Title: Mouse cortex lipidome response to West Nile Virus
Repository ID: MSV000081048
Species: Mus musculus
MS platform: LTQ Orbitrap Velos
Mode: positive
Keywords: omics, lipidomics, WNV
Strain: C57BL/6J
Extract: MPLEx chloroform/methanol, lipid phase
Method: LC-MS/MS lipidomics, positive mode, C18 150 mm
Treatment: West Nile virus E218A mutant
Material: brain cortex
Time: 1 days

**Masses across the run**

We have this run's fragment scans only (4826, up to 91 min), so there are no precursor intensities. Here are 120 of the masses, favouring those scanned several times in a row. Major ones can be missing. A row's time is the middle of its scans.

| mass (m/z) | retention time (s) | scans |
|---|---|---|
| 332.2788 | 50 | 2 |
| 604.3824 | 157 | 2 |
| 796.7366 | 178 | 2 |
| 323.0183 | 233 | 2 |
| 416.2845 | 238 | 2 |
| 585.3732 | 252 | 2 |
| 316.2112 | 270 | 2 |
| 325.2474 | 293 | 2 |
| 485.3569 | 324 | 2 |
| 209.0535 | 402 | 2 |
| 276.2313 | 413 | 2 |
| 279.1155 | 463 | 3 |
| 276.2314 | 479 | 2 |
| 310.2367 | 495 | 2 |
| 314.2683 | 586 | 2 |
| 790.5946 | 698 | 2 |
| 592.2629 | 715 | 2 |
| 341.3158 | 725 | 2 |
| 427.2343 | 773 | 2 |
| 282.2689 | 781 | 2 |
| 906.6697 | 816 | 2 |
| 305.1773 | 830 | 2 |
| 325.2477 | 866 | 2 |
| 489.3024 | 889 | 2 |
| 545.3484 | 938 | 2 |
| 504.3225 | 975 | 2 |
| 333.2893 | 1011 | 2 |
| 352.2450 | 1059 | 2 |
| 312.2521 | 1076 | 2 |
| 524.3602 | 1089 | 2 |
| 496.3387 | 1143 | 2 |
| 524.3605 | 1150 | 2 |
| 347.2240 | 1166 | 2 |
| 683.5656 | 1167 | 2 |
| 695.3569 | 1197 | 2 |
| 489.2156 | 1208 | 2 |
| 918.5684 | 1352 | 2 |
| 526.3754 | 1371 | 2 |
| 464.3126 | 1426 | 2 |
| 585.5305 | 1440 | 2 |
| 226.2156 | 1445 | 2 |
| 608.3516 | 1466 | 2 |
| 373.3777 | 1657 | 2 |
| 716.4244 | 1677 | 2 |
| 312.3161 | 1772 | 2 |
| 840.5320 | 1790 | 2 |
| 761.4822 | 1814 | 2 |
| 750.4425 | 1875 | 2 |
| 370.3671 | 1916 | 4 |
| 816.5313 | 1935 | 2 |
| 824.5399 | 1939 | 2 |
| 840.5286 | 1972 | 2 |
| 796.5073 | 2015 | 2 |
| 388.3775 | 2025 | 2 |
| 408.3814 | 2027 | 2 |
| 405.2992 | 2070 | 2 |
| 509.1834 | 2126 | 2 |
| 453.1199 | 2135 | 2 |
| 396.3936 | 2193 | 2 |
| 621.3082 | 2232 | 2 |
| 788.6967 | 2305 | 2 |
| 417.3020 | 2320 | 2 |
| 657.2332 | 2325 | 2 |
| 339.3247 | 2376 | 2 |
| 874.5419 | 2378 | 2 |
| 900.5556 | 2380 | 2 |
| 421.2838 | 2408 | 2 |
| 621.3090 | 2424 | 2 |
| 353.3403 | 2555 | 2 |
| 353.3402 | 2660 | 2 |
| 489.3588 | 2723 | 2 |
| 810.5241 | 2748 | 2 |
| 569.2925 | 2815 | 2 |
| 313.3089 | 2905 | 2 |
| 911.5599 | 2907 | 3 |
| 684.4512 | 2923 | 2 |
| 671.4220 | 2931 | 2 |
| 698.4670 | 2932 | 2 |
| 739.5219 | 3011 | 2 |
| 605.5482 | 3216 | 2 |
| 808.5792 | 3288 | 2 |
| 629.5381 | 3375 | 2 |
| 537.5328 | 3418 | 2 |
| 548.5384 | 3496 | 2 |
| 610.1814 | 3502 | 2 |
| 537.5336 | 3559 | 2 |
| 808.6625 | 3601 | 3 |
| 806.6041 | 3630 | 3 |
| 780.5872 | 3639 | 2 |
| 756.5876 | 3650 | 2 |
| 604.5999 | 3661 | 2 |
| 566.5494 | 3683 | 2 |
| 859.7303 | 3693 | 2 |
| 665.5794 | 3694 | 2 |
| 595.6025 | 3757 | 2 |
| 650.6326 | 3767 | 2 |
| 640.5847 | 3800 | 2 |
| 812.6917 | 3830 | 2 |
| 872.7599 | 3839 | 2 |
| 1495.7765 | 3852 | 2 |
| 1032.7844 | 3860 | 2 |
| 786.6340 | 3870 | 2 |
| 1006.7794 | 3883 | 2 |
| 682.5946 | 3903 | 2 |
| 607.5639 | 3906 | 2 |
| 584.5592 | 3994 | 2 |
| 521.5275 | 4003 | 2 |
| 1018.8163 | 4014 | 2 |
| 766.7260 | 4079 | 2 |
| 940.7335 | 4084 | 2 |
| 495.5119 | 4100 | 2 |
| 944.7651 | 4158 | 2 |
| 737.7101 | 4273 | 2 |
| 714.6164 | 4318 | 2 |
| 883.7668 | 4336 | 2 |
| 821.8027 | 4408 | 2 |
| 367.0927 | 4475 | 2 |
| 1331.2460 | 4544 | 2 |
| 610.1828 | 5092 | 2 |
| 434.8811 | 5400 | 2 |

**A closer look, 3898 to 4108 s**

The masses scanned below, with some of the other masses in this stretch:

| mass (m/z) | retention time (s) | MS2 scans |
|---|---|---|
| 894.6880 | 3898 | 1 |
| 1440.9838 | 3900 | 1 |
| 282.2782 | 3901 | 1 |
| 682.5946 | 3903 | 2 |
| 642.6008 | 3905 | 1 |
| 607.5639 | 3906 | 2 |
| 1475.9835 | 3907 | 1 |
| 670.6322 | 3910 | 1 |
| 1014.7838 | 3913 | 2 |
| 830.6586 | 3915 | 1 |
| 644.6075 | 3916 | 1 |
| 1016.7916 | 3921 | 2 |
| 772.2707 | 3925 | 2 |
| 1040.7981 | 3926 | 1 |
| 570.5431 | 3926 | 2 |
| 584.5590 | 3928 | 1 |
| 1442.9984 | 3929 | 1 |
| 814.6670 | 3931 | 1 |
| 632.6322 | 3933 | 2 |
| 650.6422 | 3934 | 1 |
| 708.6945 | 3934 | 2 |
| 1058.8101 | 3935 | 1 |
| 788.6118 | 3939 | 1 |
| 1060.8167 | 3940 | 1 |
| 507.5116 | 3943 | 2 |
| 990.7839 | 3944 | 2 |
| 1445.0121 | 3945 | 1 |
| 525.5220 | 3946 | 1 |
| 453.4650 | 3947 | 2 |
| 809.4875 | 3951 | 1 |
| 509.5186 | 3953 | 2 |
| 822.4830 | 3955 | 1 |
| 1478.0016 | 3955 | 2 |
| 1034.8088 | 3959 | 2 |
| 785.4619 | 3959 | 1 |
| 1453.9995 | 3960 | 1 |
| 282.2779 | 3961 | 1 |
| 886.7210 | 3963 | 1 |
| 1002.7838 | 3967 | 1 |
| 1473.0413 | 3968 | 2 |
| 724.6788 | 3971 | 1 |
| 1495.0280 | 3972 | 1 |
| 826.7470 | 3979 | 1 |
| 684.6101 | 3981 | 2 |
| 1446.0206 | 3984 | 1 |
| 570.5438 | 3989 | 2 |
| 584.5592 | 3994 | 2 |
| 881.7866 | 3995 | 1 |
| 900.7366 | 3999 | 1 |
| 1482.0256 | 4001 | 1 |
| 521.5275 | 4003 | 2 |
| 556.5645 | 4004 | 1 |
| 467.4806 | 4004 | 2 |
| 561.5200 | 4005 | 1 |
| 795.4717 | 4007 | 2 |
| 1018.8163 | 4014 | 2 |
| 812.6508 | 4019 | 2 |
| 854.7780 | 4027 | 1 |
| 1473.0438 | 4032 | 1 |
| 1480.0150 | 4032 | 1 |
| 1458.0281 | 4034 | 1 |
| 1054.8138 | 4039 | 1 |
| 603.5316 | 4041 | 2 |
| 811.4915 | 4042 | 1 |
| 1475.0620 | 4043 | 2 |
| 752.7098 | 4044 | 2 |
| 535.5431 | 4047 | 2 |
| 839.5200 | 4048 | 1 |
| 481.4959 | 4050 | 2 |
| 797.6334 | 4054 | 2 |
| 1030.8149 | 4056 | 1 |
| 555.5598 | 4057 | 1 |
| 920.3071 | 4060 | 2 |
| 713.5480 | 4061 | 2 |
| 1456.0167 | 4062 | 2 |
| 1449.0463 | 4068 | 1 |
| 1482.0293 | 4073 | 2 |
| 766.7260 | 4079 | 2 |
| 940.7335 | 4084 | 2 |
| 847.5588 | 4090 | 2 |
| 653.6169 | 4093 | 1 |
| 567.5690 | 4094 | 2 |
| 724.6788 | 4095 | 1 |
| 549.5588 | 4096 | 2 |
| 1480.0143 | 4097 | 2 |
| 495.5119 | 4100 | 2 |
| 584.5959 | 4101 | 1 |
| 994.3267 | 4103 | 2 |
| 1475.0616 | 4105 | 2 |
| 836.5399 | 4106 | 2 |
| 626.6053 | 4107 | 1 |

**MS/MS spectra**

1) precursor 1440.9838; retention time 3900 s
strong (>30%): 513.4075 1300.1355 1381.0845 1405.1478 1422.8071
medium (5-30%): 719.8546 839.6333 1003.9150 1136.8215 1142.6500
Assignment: Tentative composition C79H144NO17P2+. Much of the strong signal is not assigned to this ion.

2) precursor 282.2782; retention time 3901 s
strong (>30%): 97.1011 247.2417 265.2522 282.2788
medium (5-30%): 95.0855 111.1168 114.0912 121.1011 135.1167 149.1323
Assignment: A weak lead: FA 18:1 amide, C18H35NO, [M+H]+. Estimated probability 0.53.
Fragment ions:
  m/z 95.0855 C7H11+
  m/z 97.1011 C7H13+
  m/z 111.1168 C8H15+
  m/z 114.0912 C6H12NO+
  m/z 121.1011 C9H13+
  m/z 135.1167 C10H15+
  m/z 149.1323 C11H17+
  m/z 247.2417 C18H31+ (H2O + NH3 lost)
  m/z 265.2522 C18H33O+ (NH3 lost)
  m/z 282.2788 precursor

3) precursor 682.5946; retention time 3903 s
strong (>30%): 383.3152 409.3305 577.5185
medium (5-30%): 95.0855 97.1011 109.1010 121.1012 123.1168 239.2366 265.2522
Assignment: Level 3: TG 38:1 | C41H76O6 | [M+NH4]+.
Fragment ions:
  m/z 95.0855 C7H11+
  m/z 97.1011 C7H13+
  m/z 109.1010 C8H13+
  m/z 121.1012 C9H13+
  m/z 123.1168 C9H15+
  m/z 239.2366 C16H31O+
  m/z 265.2522 C18H33O+
  m/z 383.3152 C23H43O4+
  m/z 409.3305 C25H45O4+
  m/z 577.5185 C37H69O4+

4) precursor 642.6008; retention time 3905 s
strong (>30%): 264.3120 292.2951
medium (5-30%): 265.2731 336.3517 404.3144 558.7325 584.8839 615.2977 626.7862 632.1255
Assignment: Tentative composition C39H80NO5+.

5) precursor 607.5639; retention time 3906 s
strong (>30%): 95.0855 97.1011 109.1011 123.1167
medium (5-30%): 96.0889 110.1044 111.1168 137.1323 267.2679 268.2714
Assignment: Composition C39H75O4+; not identified further. Estimated probability 1.00. Class: Glycerolipids.
Fragment ions:
  m/z 95.0855 C7H11+
  m/z 97.1011 C7H13+
  m/z 109.1011 C8H13+
  m/z 111.1168 C8H15+
  m/z 123.1167 C9H15+
  m/z 137.1323 C10H17+
  m/z 267.2679 C18H35O+

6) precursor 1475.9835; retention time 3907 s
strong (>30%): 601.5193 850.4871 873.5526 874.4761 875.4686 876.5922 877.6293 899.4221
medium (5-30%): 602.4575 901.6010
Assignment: Tentative composition C81H144NaO17P2+. The selected precursor is its M+2 isotope peak.

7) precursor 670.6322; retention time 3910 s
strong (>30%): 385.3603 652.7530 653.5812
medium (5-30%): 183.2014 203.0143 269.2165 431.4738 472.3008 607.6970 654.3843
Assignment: Tentative composition C41H84NO5+. This scan alone may not settle the call.

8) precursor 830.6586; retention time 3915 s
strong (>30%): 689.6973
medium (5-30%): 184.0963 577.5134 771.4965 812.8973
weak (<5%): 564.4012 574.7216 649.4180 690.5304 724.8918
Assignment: A weak lead: PC 39:1, C47H92NO8P, [M+H]+. This scan alone may not settle the call. Estimated probability 0.69.
Fragment ions:
  m/z 184.0963 C9H14NO3+

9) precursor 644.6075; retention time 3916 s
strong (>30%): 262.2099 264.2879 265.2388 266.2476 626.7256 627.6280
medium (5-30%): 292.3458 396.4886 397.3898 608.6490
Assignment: Tentative composition C39H80NO5+. The selected precursor is its M+2 isotope peak.

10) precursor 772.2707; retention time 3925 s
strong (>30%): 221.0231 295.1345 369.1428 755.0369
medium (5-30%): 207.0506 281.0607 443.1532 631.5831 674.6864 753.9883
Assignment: Reads as siloxane background ion. This scan alone may not settle the call. Estimated probability 0.93.

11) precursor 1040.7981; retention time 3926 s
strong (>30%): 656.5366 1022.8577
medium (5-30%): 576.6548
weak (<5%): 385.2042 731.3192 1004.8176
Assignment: Tentative composition C63H111NO8P+. This ion alone may not settle the call. Estimated probability 0.60.

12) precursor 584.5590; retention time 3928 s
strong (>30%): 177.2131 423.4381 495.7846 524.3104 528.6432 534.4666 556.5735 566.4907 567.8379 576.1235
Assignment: Tentative composition C36H74NO4+. This scan alone may not settle the call.

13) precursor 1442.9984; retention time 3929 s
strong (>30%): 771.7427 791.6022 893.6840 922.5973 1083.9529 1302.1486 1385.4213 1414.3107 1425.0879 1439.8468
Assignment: Tentative composition C79H146NO17P2+.

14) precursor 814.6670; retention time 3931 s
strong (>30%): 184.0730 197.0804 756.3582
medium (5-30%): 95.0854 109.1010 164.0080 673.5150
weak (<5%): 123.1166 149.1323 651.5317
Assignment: Low-mass fragments fit 109.1010 C8H13+, 95.0854 C7H11+.

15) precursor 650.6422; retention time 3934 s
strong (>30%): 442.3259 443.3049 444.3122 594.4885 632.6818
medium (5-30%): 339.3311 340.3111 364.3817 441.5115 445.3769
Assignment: Tentative composition C42H84NO3+. This scan alone may not settle the call.

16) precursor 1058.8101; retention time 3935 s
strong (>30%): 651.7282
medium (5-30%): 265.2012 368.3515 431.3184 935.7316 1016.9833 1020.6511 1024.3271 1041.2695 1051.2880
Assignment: Tentative composition C63H113NO9P+. This scan alone may not settle the call.

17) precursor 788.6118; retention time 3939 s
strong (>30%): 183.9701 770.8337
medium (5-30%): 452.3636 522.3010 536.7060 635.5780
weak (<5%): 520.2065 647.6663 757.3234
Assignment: Tentative composition C44H87NO8P+.

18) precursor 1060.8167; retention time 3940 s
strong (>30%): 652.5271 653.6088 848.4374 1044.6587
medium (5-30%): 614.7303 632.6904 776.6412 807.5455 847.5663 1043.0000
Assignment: Tentative composition C63H113NO9P+. The selected precursor is its M+2 isotope peak.

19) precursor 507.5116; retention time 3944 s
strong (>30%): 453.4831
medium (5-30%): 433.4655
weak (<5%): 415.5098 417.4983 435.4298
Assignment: Tentative composition C34H67O2+. This scan alone may not settle the call.

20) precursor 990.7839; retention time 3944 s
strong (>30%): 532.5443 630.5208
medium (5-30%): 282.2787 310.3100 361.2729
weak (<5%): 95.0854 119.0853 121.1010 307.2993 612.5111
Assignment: Tentative composition C59H109NO8P+. Estimated probability 0.70.
Fragment ions:
  m/z 95.0854 C7H11+
  m/z 121.1010 C9H13+
  m/z 282.2787 C18H36NO+
  m/z 307.2993 C21H39O+
  m/z 310.3100 C20H40NO+
  m/z 361.2729 C23H37O3+
  m/z 612.5111 C36H71NO4P+
  m/z 630.5208 C36H73NO5P+

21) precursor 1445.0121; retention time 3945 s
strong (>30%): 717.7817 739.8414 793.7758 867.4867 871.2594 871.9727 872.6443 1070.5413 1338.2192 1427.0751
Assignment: Tentative composition C79H146NO17P2+. The selected precursor is its M+2 isotope peak.

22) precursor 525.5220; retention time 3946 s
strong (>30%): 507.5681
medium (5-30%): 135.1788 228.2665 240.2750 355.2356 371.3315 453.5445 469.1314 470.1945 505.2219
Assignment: Tentative composition C34H69O3+. This ion alone may not settle the call.

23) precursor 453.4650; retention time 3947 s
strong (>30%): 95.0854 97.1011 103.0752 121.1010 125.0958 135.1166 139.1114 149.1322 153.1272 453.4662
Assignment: [M+H]+ of C30H60O2; a weak lead is methyl nonacosanoate, CCCCCCCCCCCCCCCCCCCCCCCCCCCCC(=O)OC or something close to it. Estimated probability 0.51. Class: Fatty Acyls.
Possible structures for C30H60O2 [M+H]+ (probability):
  37% methyl nonacosanoate, CCCCCCCCCCCCCCCCCCCCCCCCCCCCC(=O)OC
  6% ethyl octacosanoate, CCCCCCCCCCCCCCCCCCCCCCCCCCCC(=O)OCC
  4% Octyl docosanoate, CCCCCCCCCCCCCCCCCCCCCC(=O)OCCCCCCCC
  53% something else
Fragment ions:
  m/z 95.0854 C7H11+
  m/z 97.1011 C7H13+
  m/z 103.0752 C5H11O2+
  m/z 121.1010 C9H13+
  m/z 125.0958 C8H13O+
  m/z 135.1166 C10H15+
  m/z 139.1114 C9H15O+
  m/z 149.1322 C11H17+
  m/z 153.1272 C10H17O+
  m/z 453.4662 precursor

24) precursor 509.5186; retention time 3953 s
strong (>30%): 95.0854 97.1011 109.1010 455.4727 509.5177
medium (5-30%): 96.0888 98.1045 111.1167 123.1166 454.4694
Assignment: Low-mass fragments fit 123.1166 C9H15+, 111.1167 C8H15+, 109.1010 C8H13+, 97.1011 C7H13+, 95.0854 C7H11+.

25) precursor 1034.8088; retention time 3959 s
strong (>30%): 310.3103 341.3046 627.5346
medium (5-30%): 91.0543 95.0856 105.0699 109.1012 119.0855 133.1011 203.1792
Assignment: Low-mass fragments fit 133.1011 C10H13+, 119.0855 C9H11+, 109.1012 C8H13+, 105.0699 C8H9+, 95.0856 C7H11+, 91.0543 C7H7+.

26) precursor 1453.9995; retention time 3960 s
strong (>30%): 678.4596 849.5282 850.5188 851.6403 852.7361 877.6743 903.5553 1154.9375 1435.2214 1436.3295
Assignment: Tentative composition C81H147O17P2+. This ion alone may not settle the call. Much of the strong signal is not assigned to this ion.

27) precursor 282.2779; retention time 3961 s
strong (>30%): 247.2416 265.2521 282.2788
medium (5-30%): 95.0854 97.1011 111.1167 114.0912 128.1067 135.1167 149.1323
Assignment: A weak lead: FA 18:1 amide, C18H35NO, [M+H]+. Estimated probability 0.53.
Fragment ions:
  m/z 95.0854 C7H11+
  m/z 97.1011 C7H13+
  m/z 111.1167 C8H15+
  m/z 114.0912 C6H12NO+
  m/z 128.1067 C7H14NO+
  m/z 135.1167 C10H15+
  m/z 149.1323 C11H17+
  m/z 247.2416 C18H31+ (H2O + NH3 lost)
  m/z 265.2521 C18H33O+ (NH3 lost)
  m/z 282.2788 precursor

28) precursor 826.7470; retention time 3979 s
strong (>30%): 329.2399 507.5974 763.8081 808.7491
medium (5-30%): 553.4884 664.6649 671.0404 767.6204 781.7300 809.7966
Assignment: Tentative composition C50H100NO7+.

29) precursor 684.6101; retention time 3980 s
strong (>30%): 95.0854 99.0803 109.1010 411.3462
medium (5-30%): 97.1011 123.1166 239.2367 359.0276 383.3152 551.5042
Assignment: [M+NH4]+ of TG 38:0, C41H78O6 (rule-based lipid annotation). Only the total of carbons and double bonds is known.
Fragment ions:
  m/z 95.0854 C7H11+
  m/z 97.1011 C7H13+
  m/z 99.0803 C6H11O+
  m/z 109.1010 C8H13+
  m/z 123.1166 C9H15+
  m/z 239.2367 C16H31O+
  m/z 383.3152 C23H43O4+
  m/z 411.3462 C25H47O4+
  m/z 551.5042 C35H67O4+

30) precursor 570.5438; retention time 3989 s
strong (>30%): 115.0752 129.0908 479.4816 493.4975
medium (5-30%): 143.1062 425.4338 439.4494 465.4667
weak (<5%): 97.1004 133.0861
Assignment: C35H72NO4+; most likely C35H68O4 as [M+NH4]+. No structure assigned. Estimated probability 0.79.
Fragment ions:
  m/z 115.0752 C6H11O2+
  m/z 129.0908 C7H13O2+
  m/z 143.1062 C8H15O2+
  m/z 425.4338 C28H57O2+
  m/z 439.4494 C29H59O2+
  m/z 465.4667 C31H61O2+
  m/z 479.4816 C32H63O2+ (C3H9NO2 lost)
  m/z 493.4975 C33H65O2+ (C2H7NO2 lost)

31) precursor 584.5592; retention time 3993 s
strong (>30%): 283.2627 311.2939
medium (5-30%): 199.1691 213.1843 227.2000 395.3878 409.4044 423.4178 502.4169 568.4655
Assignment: C36H74NO4+; most likely C36H70O4 as [M+NH4]+. No structure assigned. Estimated probability 0.95.
Fragment ions:
  m/z 199.1691 C12H23O2+
  m/z 213.1843 C13H25O2+
  m/z 227.2000 C14H27O2+
  m/z 283.2627 C18H35O2+
  m/z 311.2939 C20H39O2+
  m/z 395.3878 C26H51O2+
  m/z 409.4044 C27H53O2+
  m/z 423.4178 C28H55O2+

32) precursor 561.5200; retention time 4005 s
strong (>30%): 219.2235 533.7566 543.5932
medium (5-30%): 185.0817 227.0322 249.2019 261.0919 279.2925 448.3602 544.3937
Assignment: Tentative composition C35H70NaO3+. This ion alone may not settle the call.

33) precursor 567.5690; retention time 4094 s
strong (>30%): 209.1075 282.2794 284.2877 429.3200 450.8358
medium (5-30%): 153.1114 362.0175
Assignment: Tentative composition C37H75O3+. This scan alone may not settle the call.

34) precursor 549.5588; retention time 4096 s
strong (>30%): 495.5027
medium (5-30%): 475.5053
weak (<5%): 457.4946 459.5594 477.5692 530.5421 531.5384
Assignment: Tentative composition C37H73O2+. This scan alone may not settle the call. Much of the strong signal is not assigned to this ion.

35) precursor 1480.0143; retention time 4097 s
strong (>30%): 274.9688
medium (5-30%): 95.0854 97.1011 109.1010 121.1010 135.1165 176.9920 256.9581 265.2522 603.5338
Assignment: C81H150NaO17P2+; most likely C81H150O17P2 as [M+Na]+. No structure assigned. Estimated probability 0.72. Class: Glycerophospholipids.
Fragment ions:
  m/z 95.0854 C7H11+
  m/z 97.1011 C7H13+
  m/z 109.1010 C8H13+
  m/z 121.1010 C9H13+
  m/z 135.1165 C10H15+
  m/z 176.9920 C3H7NaO5P+
  m/z 256.9581 C3H8NaO8P2+
  m/z 265.2522 C18H33O+
  m/z 274.9688 C3H10NaO9P2+

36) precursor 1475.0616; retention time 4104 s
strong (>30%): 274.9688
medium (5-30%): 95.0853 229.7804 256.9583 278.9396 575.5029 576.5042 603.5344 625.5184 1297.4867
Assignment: Tentative composition C81H154NO17P2+. Estimated probability 0.58.
Fragment ions:
  m/z 95.0853 C7H11+

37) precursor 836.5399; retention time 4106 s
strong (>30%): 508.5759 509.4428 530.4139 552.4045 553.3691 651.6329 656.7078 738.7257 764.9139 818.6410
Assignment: Composition C46H79NO10P+; not identified further. This scan alone may not settle the call.

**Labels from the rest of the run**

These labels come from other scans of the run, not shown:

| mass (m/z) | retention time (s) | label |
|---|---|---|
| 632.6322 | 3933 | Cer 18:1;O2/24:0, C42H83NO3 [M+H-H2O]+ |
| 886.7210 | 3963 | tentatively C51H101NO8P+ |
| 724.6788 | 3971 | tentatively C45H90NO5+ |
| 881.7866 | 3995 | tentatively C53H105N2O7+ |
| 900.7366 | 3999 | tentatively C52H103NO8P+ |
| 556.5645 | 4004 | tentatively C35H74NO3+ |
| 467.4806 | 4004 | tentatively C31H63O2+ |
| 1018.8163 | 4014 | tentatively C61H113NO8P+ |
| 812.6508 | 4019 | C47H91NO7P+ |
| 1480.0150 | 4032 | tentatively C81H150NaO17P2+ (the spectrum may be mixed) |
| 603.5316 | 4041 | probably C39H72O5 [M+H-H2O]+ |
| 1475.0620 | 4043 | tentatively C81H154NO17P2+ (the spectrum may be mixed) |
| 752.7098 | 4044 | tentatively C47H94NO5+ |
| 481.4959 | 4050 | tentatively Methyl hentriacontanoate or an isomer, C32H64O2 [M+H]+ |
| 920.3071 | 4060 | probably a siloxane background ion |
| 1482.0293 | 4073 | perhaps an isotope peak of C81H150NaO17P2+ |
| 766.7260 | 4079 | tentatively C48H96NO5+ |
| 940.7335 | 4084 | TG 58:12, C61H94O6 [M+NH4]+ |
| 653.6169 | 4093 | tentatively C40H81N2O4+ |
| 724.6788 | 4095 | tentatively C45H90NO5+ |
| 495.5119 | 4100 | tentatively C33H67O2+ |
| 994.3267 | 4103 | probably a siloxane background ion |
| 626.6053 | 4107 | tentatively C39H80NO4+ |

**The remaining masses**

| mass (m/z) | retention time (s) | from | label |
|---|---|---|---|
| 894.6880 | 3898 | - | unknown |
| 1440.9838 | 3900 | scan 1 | tentatively C79H144NO17P2+ (the spectrum may be mixed) |
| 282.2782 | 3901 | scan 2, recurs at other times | tentatively FA 18:1 amide, C18H35NO [M+H]+, usually a lab contaminant (perhaps background, or a peak's tail) |
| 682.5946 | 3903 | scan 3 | TG 38:1, C41H76O6 [M+NH4]+ |
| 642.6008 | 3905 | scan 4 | tentatively C39H80NO5+ |
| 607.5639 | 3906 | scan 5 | C39H75O4+ |
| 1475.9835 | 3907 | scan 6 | perhaps an isotope peak of C81H144NaO17P2+ |
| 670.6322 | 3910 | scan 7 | tentatively C41H84NO5+ |
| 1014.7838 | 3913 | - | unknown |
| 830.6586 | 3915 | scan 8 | tentatively PC 39:1, C47H92NO8P [M+H]+ |
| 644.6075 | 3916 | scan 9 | perhaps an isotope peak of C39H80NO5+ |
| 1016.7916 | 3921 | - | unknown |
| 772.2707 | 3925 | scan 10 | probably a siloxane background ion |
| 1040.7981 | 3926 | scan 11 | tentatively C63H111NO8P+ |
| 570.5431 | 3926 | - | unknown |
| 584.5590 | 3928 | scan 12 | tentatively C36H74NO4+ |
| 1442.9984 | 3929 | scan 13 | tentatively C79H146NO17P2+ |
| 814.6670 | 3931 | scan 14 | unknown |
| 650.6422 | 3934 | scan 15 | tentatively C42H84NO3+ |
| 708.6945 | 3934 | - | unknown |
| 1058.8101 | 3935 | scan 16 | tentatively C63H113NO9P+ |
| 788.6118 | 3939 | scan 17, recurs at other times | tentatively C44H87NO8P+ (perhaps background, or a peak's tail) |
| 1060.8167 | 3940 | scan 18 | perhaps an isotope peak of C63H113NO9P+ |
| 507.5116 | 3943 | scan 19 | tentatively C34H67O2+ |
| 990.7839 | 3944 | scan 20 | tentatively C59H109NO8P+ |
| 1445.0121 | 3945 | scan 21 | perhaps an isotope peak of C79H146NO17P2+ |
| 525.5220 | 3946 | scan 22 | tentatively C34H69O3+ |
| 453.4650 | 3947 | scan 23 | tentatively methyl nonacosanoate or an isomer, C30H60O2 [M+H]+ |
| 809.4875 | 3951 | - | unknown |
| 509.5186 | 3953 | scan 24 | unknown |
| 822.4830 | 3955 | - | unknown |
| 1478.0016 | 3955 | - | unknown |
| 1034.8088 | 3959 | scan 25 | unknown |
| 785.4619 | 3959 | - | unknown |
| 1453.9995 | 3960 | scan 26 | tentatively C81H147O17P2+ (the spectrum may be mixed) |
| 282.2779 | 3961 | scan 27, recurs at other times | tentatively FA 18:1 amide, C18H35NO [M+H]+, usually a lab contaminant (perhaps background, or a peak's tail) |
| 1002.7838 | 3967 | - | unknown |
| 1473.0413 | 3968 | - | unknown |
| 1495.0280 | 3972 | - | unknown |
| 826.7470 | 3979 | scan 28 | tentatively C50H100NO7+ |
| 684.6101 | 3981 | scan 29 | TG 38:0, C41H78O6 [M+NH4]+ |
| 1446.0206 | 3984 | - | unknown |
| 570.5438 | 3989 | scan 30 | probably C35H68O4 [M+NH4]+ |
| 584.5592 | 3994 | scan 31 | probably C36H70O4 [M+NH4]+ |
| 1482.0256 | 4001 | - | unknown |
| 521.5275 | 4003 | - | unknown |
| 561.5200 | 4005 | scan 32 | tentatively C35H70NaO3+ |
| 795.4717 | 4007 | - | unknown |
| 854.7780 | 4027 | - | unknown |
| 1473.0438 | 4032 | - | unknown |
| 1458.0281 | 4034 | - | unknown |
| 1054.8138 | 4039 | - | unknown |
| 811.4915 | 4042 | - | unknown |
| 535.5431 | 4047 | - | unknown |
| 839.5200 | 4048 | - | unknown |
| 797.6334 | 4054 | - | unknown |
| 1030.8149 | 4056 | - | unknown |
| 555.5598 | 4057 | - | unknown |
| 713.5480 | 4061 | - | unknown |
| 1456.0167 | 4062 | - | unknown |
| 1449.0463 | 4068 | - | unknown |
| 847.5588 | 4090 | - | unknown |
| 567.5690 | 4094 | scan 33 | tentatively C37H75O3+ |
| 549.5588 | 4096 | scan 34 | tentatively C37H73O2+ (the spectrum may be mixed) |
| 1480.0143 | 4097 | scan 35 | probably C81H150O17P2 [M+Na]+ |
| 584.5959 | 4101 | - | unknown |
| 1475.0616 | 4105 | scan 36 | tentatively C81H154NO17P2+ |
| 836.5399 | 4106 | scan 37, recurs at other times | probably C46H79NO10P+ (perhaps background, or a peak's tail) |